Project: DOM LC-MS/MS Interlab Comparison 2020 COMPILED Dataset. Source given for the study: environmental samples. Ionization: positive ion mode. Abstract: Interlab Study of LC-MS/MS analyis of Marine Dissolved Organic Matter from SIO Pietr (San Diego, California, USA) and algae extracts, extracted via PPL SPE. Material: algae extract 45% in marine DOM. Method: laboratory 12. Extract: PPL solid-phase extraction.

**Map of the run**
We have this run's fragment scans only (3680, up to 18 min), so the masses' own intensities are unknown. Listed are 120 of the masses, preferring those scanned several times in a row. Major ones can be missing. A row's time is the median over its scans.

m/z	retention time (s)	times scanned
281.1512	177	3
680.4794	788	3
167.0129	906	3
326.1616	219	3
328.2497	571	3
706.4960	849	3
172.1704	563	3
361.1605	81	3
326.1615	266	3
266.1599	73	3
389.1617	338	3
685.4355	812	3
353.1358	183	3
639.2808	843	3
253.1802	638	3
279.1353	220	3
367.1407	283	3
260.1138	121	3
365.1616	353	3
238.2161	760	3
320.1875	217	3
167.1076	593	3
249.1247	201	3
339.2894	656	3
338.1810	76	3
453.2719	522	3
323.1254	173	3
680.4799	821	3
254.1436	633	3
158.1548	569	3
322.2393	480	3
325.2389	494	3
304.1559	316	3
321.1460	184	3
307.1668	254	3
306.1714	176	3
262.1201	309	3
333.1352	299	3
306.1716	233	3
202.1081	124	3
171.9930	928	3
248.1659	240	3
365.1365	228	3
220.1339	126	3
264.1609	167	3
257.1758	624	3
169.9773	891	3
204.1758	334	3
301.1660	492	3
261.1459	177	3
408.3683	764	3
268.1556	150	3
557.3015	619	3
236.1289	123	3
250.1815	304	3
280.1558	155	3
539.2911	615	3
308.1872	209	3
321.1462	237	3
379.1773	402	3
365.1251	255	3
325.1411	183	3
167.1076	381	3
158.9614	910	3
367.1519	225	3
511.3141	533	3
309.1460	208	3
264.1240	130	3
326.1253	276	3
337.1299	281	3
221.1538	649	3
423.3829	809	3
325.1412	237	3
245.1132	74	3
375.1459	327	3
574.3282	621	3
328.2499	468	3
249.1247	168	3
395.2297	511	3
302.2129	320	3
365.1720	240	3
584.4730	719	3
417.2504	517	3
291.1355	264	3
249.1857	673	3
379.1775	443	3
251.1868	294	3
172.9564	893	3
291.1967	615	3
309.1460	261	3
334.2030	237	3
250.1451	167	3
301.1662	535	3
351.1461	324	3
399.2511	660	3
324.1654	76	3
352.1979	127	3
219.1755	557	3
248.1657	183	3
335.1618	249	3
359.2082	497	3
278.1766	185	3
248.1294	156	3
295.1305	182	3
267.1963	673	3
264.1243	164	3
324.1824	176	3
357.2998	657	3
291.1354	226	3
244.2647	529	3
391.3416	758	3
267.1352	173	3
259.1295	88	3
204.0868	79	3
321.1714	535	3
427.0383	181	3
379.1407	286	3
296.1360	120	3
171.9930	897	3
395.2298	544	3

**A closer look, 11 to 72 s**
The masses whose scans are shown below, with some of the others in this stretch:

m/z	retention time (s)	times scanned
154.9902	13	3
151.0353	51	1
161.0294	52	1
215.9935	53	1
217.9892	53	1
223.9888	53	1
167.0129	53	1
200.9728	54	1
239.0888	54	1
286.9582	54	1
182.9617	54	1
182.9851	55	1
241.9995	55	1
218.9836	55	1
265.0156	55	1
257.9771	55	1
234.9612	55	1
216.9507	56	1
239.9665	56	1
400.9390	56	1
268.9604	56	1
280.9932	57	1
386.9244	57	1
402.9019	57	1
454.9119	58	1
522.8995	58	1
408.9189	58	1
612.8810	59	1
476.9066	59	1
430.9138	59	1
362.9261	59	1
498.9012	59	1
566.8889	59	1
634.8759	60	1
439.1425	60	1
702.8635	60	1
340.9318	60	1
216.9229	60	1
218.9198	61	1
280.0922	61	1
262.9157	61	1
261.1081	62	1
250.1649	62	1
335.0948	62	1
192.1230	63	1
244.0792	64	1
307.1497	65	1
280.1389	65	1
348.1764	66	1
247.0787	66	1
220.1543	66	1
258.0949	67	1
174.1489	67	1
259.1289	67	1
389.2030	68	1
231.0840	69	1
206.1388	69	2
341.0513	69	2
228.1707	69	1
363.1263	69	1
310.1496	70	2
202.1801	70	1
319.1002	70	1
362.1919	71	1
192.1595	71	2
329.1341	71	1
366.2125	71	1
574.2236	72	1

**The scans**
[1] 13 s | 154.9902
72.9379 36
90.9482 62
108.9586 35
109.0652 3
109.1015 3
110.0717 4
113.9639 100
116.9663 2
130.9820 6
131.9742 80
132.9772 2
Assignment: Reads as inorganic or metal-containing ion.

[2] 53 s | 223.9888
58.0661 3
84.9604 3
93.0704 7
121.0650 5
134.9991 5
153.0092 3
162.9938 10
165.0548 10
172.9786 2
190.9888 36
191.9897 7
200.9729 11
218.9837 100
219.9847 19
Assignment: Reads as inorganic or metal-containing ion. This scan alone may not settle the call.

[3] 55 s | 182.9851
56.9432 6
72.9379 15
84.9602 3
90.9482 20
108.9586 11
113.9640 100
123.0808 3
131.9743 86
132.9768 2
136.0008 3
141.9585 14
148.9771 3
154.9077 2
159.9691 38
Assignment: Reads as inorganic or metal-containing ion.

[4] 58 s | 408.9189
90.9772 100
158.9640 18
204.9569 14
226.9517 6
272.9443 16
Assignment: Reads as inorganic or metal-containing ion.

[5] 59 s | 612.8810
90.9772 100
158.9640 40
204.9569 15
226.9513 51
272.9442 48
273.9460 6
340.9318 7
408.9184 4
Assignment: Reads as inorganic or metal-containing ion.

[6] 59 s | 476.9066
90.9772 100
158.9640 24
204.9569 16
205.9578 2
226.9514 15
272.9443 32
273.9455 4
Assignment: Reads as inorganic or metal-containing ion.

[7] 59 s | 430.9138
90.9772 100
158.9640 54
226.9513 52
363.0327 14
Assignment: Reads as salt cluster ion.

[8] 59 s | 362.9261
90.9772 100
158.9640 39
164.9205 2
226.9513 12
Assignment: Reads as salt cluster ion.

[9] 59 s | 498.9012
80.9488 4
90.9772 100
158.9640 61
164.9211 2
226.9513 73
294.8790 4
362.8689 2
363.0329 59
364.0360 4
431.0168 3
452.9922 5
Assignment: Reads as salt cluster ion.

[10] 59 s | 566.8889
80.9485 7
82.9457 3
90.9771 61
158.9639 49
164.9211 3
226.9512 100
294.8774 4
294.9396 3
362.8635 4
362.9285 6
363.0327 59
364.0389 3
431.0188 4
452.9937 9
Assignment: Reads as salt cluster ion.

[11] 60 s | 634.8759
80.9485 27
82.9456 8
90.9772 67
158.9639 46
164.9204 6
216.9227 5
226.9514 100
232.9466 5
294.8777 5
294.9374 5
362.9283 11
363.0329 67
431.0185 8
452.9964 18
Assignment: Reads as salt cluster ion.

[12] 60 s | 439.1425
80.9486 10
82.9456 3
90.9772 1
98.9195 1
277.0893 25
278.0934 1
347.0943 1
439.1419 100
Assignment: The ion is C15H28NaO13+. May be an in-source fragment.

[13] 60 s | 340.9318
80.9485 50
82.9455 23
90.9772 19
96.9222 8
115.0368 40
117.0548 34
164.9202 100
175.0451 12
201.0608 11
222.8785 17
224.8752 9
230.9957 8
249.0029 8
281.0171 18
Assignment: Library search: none. No formula scored well. Low-mass fragments fit 117.0548 C5H9O3+.

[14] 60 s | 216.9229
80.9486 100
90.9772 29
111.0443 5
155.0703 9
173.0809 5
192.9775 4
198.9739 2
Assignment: Probably not a sample metabolite as such: salt cluster ion, C2H2O4ClNa4+.

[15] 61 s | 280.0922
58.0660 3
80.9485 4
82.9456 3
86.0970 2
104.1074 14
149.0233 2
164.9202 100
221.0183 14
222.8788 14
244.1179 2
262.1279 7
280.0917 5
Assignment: The ion is C8H20NNaO6P+. This scan alone may not settle the call. Much of the strong signal is not assigned to this ion.

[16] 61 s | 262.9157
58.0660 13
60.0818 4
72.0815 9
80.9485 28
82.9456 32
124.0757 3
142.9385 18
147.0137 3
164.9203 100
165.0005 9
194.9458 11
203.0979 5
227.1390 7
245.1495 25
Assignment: Reads as inorganic or metal-containing ion. This scan alone may not settle the call.

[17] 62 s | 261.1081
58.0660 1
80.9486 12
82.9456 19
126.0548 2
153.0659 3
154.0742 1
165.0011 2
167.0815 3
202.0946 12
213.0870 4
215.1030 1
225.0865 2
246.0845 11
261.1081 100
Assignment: Tentative composition C10H17N2O6+. This scan alone may not settle the call.

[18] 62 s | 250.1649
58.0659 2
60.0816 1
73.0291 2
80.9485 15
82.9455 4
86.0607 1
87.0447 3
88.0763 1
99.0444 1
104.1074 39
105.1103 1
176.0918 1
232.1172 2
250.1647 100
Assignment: Tentative composition C11H24NO5+.
Peaks:
  250.1647 C11H24NO5+ precursor
  104.1074 C5H14NO+ loss of C6H10O4
  87.0447 C4H7O2+ loss of C7H17NO3
  73.0291 C3H5O2+ loss of C8H19NO3
  58.0659 C3H8N+ loss of C8H16O5
Candidates for C11H24NO5 [M]+, with the chance of each:
  CC1OC(OCC[N+](C)(C)C)C(O)C(O)C1O (in silico), p=13%
  other, p=87%

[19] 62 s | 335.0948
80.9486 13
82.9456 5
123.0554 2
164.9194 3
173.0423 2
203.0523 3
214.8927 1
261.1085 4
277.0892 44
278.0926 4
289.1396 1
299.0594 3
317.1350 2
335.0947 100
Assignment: C11H20NaO10+; most likely C11H20O10 as [M+Na]+. No structure assigned.

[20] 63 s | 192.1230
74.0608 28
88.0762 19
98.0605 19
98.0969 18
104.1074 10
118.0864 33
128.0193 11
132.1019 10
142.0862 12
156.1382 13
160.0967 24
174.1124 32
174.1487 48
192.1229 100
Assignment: C8H18NO4+; most likely C8H17NO4 as [M+H]+. No structure assigned.
Peaks:
  192.1229 C8H18NO4+ precursor
  142.0862 C7H12NO2+
  132.1019 C6H14NO2+ loss of C2H4O2
  118.0864 C5H12NO2+ loss of C3H6O2
  104.1074 C5H14NO+ loss of C3H4O3
  98.0969 C6H12N+ loss of C2H6O4
  98.0605 C5H8NO+
  88.0762 C4H10NO+ loss of C4H8O3
  74.0608 C3H8NO+ loss of C5H10O3

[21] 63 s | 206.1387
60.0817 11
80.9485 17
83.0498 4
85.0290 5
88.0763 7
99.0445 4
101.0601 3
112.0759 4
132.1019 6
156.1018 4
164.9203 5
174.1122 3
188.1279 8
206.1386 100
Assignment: The ion is C9H20NO4+.
Peaks:
  206.1386 C9H20NO4+ precursor
  156.1018 C8H14NO2+
  132.1019 C6H14NO2+ loss of C3H6O2
  112.0759 C6H10NO+
  101.0601 C5H9O2+ loss of C4H11NO2
  99.0445 C5H7O2+
  88.0763 C4H10NO+ loss of C5H10O3
  85.0290 C4H5O2+
  83.0498 C5H7O+
  60.0817 C3H10N+ loss of C6H10O4
Candidates for C9H19NO4 [M+H]+, with the chance of each:
  4-(dimethylamino)-2-methoxy-6-methyloxane-3,5-diol, COC1OC(C)C(O)C(N(C)C)C1O, p=4%
  5-(dimethylamino)-2-methoxy-6-methyloxane-3,4-diol, COC1OC(C)C(N(C)C)C(O)C1O, p=4%
  COC1C(O)OC(C)C(O)C1N(C)C (in silico), p=3%
  other, p=89%

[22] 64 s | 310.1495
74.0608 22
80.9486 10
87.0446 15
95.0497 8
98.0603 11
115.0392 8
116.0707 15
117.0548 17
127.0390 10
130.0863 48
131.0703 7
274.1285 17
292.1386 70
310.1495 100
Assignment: C12H24NO8+; most likely C12H23NO8 as [M+H]+. No structure assigned.
Peaks:
  310.1495 C12H24NO8+ precursor
  274.1285 C12H20NO6+ loss of 2 H2O
  131.0703 C6H11O3+ loss of C6H13NO5
  130.0863 C6H12NO2+ loss of C6H12O6
  127.0390 C6H7O3+
  117.0548 C5H9O3+ loss of C7H15NO5
  116.0707 C5H10NO2+ loss of C7H14O6
  115.0392 C5H7O3+ loss of C7H17NO5
  98.0603 C5H8NO+
  95.0497 C6H7O+
  87.0446 C4H7O2+
  74.0608 C3H8NO+

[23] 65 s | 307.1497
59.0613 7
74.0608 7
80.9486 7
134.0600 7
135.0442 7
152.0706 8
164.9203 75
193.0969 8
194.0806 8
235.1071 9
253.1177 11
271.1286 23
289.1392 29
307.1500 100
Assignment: C12H23N2O7+; most likely C12H22N2O7 as [M+H]+. No structure assigned.

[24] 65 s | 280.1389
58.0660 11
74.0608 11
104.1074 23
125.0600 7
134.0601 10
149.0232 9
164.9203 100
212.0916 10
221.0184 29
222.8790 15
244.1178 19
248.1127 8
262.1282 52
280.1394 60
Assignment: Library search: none. No formula scored well. Precursor loses H2O to 262.1282, 2 H2O to 244.1178. Low-mass fragments fit 104.1074 C5H14NO+, 74.0608 C3H8NO+, 58.0660 C3H8N+. Possible markers: 104.1074 (choline).

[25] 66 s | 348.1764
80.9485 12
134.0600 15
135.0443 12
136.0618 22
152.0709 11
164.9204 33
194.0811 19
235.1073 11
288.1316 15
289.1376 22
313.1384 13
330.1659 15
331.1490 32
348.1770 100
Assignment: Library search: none. No formula scored well. Precursor loses NH3 to 331.1490, H2O to 330.1659, H2O + NH3 to 313.1384.

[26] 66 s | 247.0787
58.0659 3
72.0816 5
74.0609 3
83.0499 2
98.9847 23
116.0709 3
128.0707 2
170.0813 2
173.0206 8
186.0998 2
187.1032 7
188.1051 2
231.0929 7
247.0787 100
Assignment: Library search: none. No formula scored well. Low-mass fragments fit 116.0709 C5H10NO2+, 83.0499 C5H7O+.

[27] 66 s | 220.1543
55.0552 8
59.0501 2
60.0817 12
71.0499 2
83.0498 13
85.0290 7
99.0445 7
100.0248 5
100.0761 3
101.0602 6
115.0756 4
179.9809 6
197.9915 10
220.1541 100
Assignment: Tentative composition C10H22NO4+.
Peaks:
  220.1541 C10H22NO4+ precursor
  115.0756 C6H11O2+ loss of C4H11NO2
  101.0602 C5H9O2+ loss of C5H13NO2
  100.0761 C5H10NO+ loss of C5H12O3
  99.0445 C5H7O2+
  85.0290 C4H5O2+
  83.0498 C5H7O+
  71.0499 C4H7O+ loss of C6H15NO3
  60.0817 C3H10N+ loss of C7H12O4
  59.0501 C3H7O+ loss of C7H15NO3
  55.0552 C4H7+ loss of C6H15NO4

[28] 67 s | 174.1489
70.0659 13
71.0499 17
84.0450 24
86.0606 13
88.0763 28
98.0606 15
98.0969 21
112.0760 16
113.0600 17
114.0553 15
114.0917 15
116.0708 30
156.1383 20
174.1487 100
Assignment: Tentative composition C9H20NO2+. This scan alone may not settle the call.
Peaks:
  174.1487 C9H20NO2+ precursor
  156.1383 C9H18NO+ loss of H2O
  116.0708 C5H10NO2+ loss of C4H10
  114.0917 C6H12NO+ loss of C3H8O
  112.0760 C6H10NO+
  98.0969 C6H12N+ loss of C3H8O2
  88.0763 C4H10NO+ loss of C5H10O
  86.0606 C4H8NO+ loss of C5H12O
  84.0450 C4H6NO+
  71.0499 C4H7O+ loss of C5H13NO
  70.0659 C4H8N+ loss of C5H12O2

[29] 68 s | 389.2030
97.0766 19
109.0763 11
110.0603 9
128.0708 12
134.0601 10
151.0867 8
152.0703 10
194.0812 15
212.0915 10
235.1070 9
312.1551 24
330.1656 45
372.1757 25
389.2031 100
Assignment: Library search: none. Ranked ion formulas (unconfirmed): C14H30N4NaO7+ 0.39. Precursor loses NH3 to 372.1757. Low-mass fragments fit 109.0763 C6H9N2+, 97.0766 C5H9N2+.

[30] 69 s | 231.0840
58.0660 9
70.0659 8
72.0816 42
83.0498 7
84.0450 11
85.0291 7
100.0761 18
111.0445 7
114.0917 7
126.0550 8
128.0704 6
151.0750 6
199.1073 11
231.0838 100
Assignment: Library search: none. No formula scored well. Low-mass fragments fit 84.0450 C4H6NO+. Possible markers: 84.0450 (glutamate or glutamine fragment).

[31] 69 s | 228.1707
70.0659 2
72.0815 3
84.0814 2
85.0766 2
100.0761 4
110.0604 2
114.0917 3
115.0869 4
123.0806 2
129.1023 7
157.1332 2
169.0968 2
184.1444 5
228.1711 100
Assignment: Tentative composition C11H22N3O2+. This spectrum alone may not be enough to confirm it.
Peaks:
  228.1711 C11H22N3O2+ precursor
  129.1023 C6H13N2O+ loss of C5H9NO
  115.0869 C5H11N2O+ loss of C6H11NO
  114.0917 C6H12NO+ loss of C5H10N2O
  110.0604 C6H8NO+ loss of C5H14N2O
  100.0761 C5H10NO+ loss of C6H12N2O
  85.0766 C4H9N2+ loss of C7H13NO2
  84.0814 C5H10N+ loss of C6H12N2O2
  72.0815 C4H10N+ loss of C7H12N2O2
  70.0659 C4H8N+ loss of C7H14N2O2

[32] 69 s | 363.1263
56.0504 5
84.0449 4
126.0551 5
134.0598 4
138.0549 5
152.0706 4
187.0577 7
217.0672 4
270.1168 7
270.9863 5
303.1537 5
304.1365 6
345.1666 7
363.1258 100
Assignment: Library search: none. No formula scored well. Precursor loses C6H10O4 to 217.0672. Low-mass fragments fit 84.0449 C4H6NO+, 56.0504 C3H6N+. Possible markers: 84.0449 (glutamate or glutamine fragment).

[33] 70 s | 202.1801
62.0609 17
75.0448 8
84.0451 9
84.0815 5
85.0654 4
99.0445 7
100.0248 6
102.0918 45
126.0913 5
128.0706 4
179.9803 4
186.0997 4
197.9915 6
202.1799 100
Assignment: Tentative composition C11H24NO2+.
Peaks:
  202.1799 C11H24NO2+ precursor
  102.0918 C5H12NO+ loss of C6H12O
  99.0445 C5H7O2+
  85.0654 C5H9O+ loss of C6H15NO
  84.0815 C5H10N+ loss of C6H14O2
  84.0451 C4H6NO+
  75.0448 C3H7O2+ loss of C8H17N
  62.0609 C2H8NO+ loss of C9H16O
Candidates for C11H23NO2 [M+H]+, with the chance of each:
  4-Hydroxy-1-(2-hydroxyethyl)-2,2,6,6-tetramethylpiperidine, CC1(C)CC(O)CC(C)(C)N1CCO, p=13%
  other, p=87%

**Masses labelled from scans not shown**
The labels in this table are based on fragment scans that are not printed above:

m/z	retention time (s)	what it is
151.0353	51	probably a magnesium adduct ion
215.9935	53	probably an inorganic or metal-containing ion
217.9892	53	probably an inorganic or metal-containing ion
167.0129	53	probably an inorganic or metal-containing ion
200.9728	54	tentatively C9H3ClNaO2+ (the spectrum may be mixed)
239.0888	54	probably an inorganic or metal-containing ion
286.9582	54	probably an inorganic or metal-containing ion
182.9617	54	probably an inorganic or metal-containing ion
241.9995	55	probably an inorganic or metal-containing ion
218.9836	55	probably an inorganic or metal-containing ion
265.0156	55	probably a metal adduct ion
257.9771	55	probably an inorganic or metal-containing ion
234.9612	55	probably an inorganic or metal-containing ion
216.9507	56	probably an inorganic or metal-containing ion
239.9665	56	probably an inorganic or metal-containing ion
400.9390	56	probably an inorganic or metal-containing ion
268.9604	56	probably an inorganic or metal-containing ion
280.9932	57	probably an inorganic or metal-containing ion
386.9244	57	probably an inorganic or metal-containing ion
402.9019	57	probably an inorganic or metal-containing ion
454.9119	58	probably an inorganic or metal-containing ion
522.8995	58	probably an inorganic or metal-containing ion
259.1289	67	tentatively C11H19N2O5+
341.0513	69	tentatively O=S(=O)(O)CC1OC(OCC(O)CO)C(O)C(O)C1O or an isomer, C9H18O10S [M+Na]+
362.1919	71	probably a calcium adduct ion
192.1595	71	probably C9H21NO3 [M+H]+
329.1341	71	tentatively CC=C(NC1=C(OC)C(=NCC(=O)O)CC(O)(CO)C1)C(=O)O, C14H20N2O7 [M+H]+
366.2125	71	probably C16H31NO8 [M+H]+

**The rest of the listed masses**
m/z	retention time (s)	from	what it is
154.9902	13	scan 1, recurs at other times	probably an inorganic or metal-containing ion (perhaps background, or a peak's tail)
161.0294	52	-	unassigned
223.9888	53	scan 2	probably an inorganic or metal-containing ion
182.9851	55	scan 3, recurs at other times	probably an inorganic or metal-containing ion (perhaps background, or a peak's tail)
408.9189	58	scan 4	probably an inorganic or metal-containing ion
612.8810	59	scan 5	probably an inorganic or metal-containing ion
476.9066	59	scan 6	probably an inorganic or metal-containing ion
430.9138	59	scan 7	probably a salt cluster ion
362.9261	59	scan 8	probably a salt cluster ion
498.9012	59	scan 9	probably a salt cluster ion
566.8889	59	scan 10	probably a salt cluster ion
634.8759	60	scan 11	probably a salt cluster ion
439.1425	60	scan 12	probably C15H28NaO13+
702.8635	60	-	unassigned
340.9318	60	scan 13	unassigned
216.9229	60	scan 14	probably a salt cluster ion
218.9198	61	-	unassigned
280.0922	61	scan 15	probably C8H20NNaO6P+ (the spectrum may be mixed)
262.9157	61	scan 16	probably an inorganic or metal-containing ion
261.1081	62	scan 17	tentatively C10H17N2O6+
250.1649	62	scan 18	tentatively C11H24NO5+
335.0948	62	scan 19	probably C11H20O10 [M+Na]+
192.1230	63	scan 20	probably C8H17NO4 [M+H]+
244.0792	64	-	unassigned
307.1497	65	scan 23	probably C12H22N2O7 [M+H]+
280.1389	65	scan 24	unassigned
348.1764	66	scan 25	unassigned
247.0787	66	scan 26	unassigned
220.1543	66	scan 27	tentatively C10H22NO4+
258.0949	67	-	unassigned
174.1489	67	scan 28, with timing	probably [M+H-H2O]+ of the molecule that gives 192.1595 (C9H21NO3)
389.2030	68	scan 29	unassigned
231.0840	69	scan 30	unassigned
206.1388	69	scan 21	C9H20NO4+
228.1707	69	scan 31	tentatively C11H22N3O2+
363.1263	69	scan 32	unassigned
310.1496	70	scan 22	probably C12H23NO8 [M+H]+
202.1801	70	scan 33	tentatively C11H24NO2+
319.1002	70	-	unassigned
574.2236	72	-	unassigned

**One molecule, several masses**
- At 71 s, 2 masses probably come from one molecule, C9H21NO3: 192.1595 [M+H]+ and 174.1489 [M+H-H2O]+.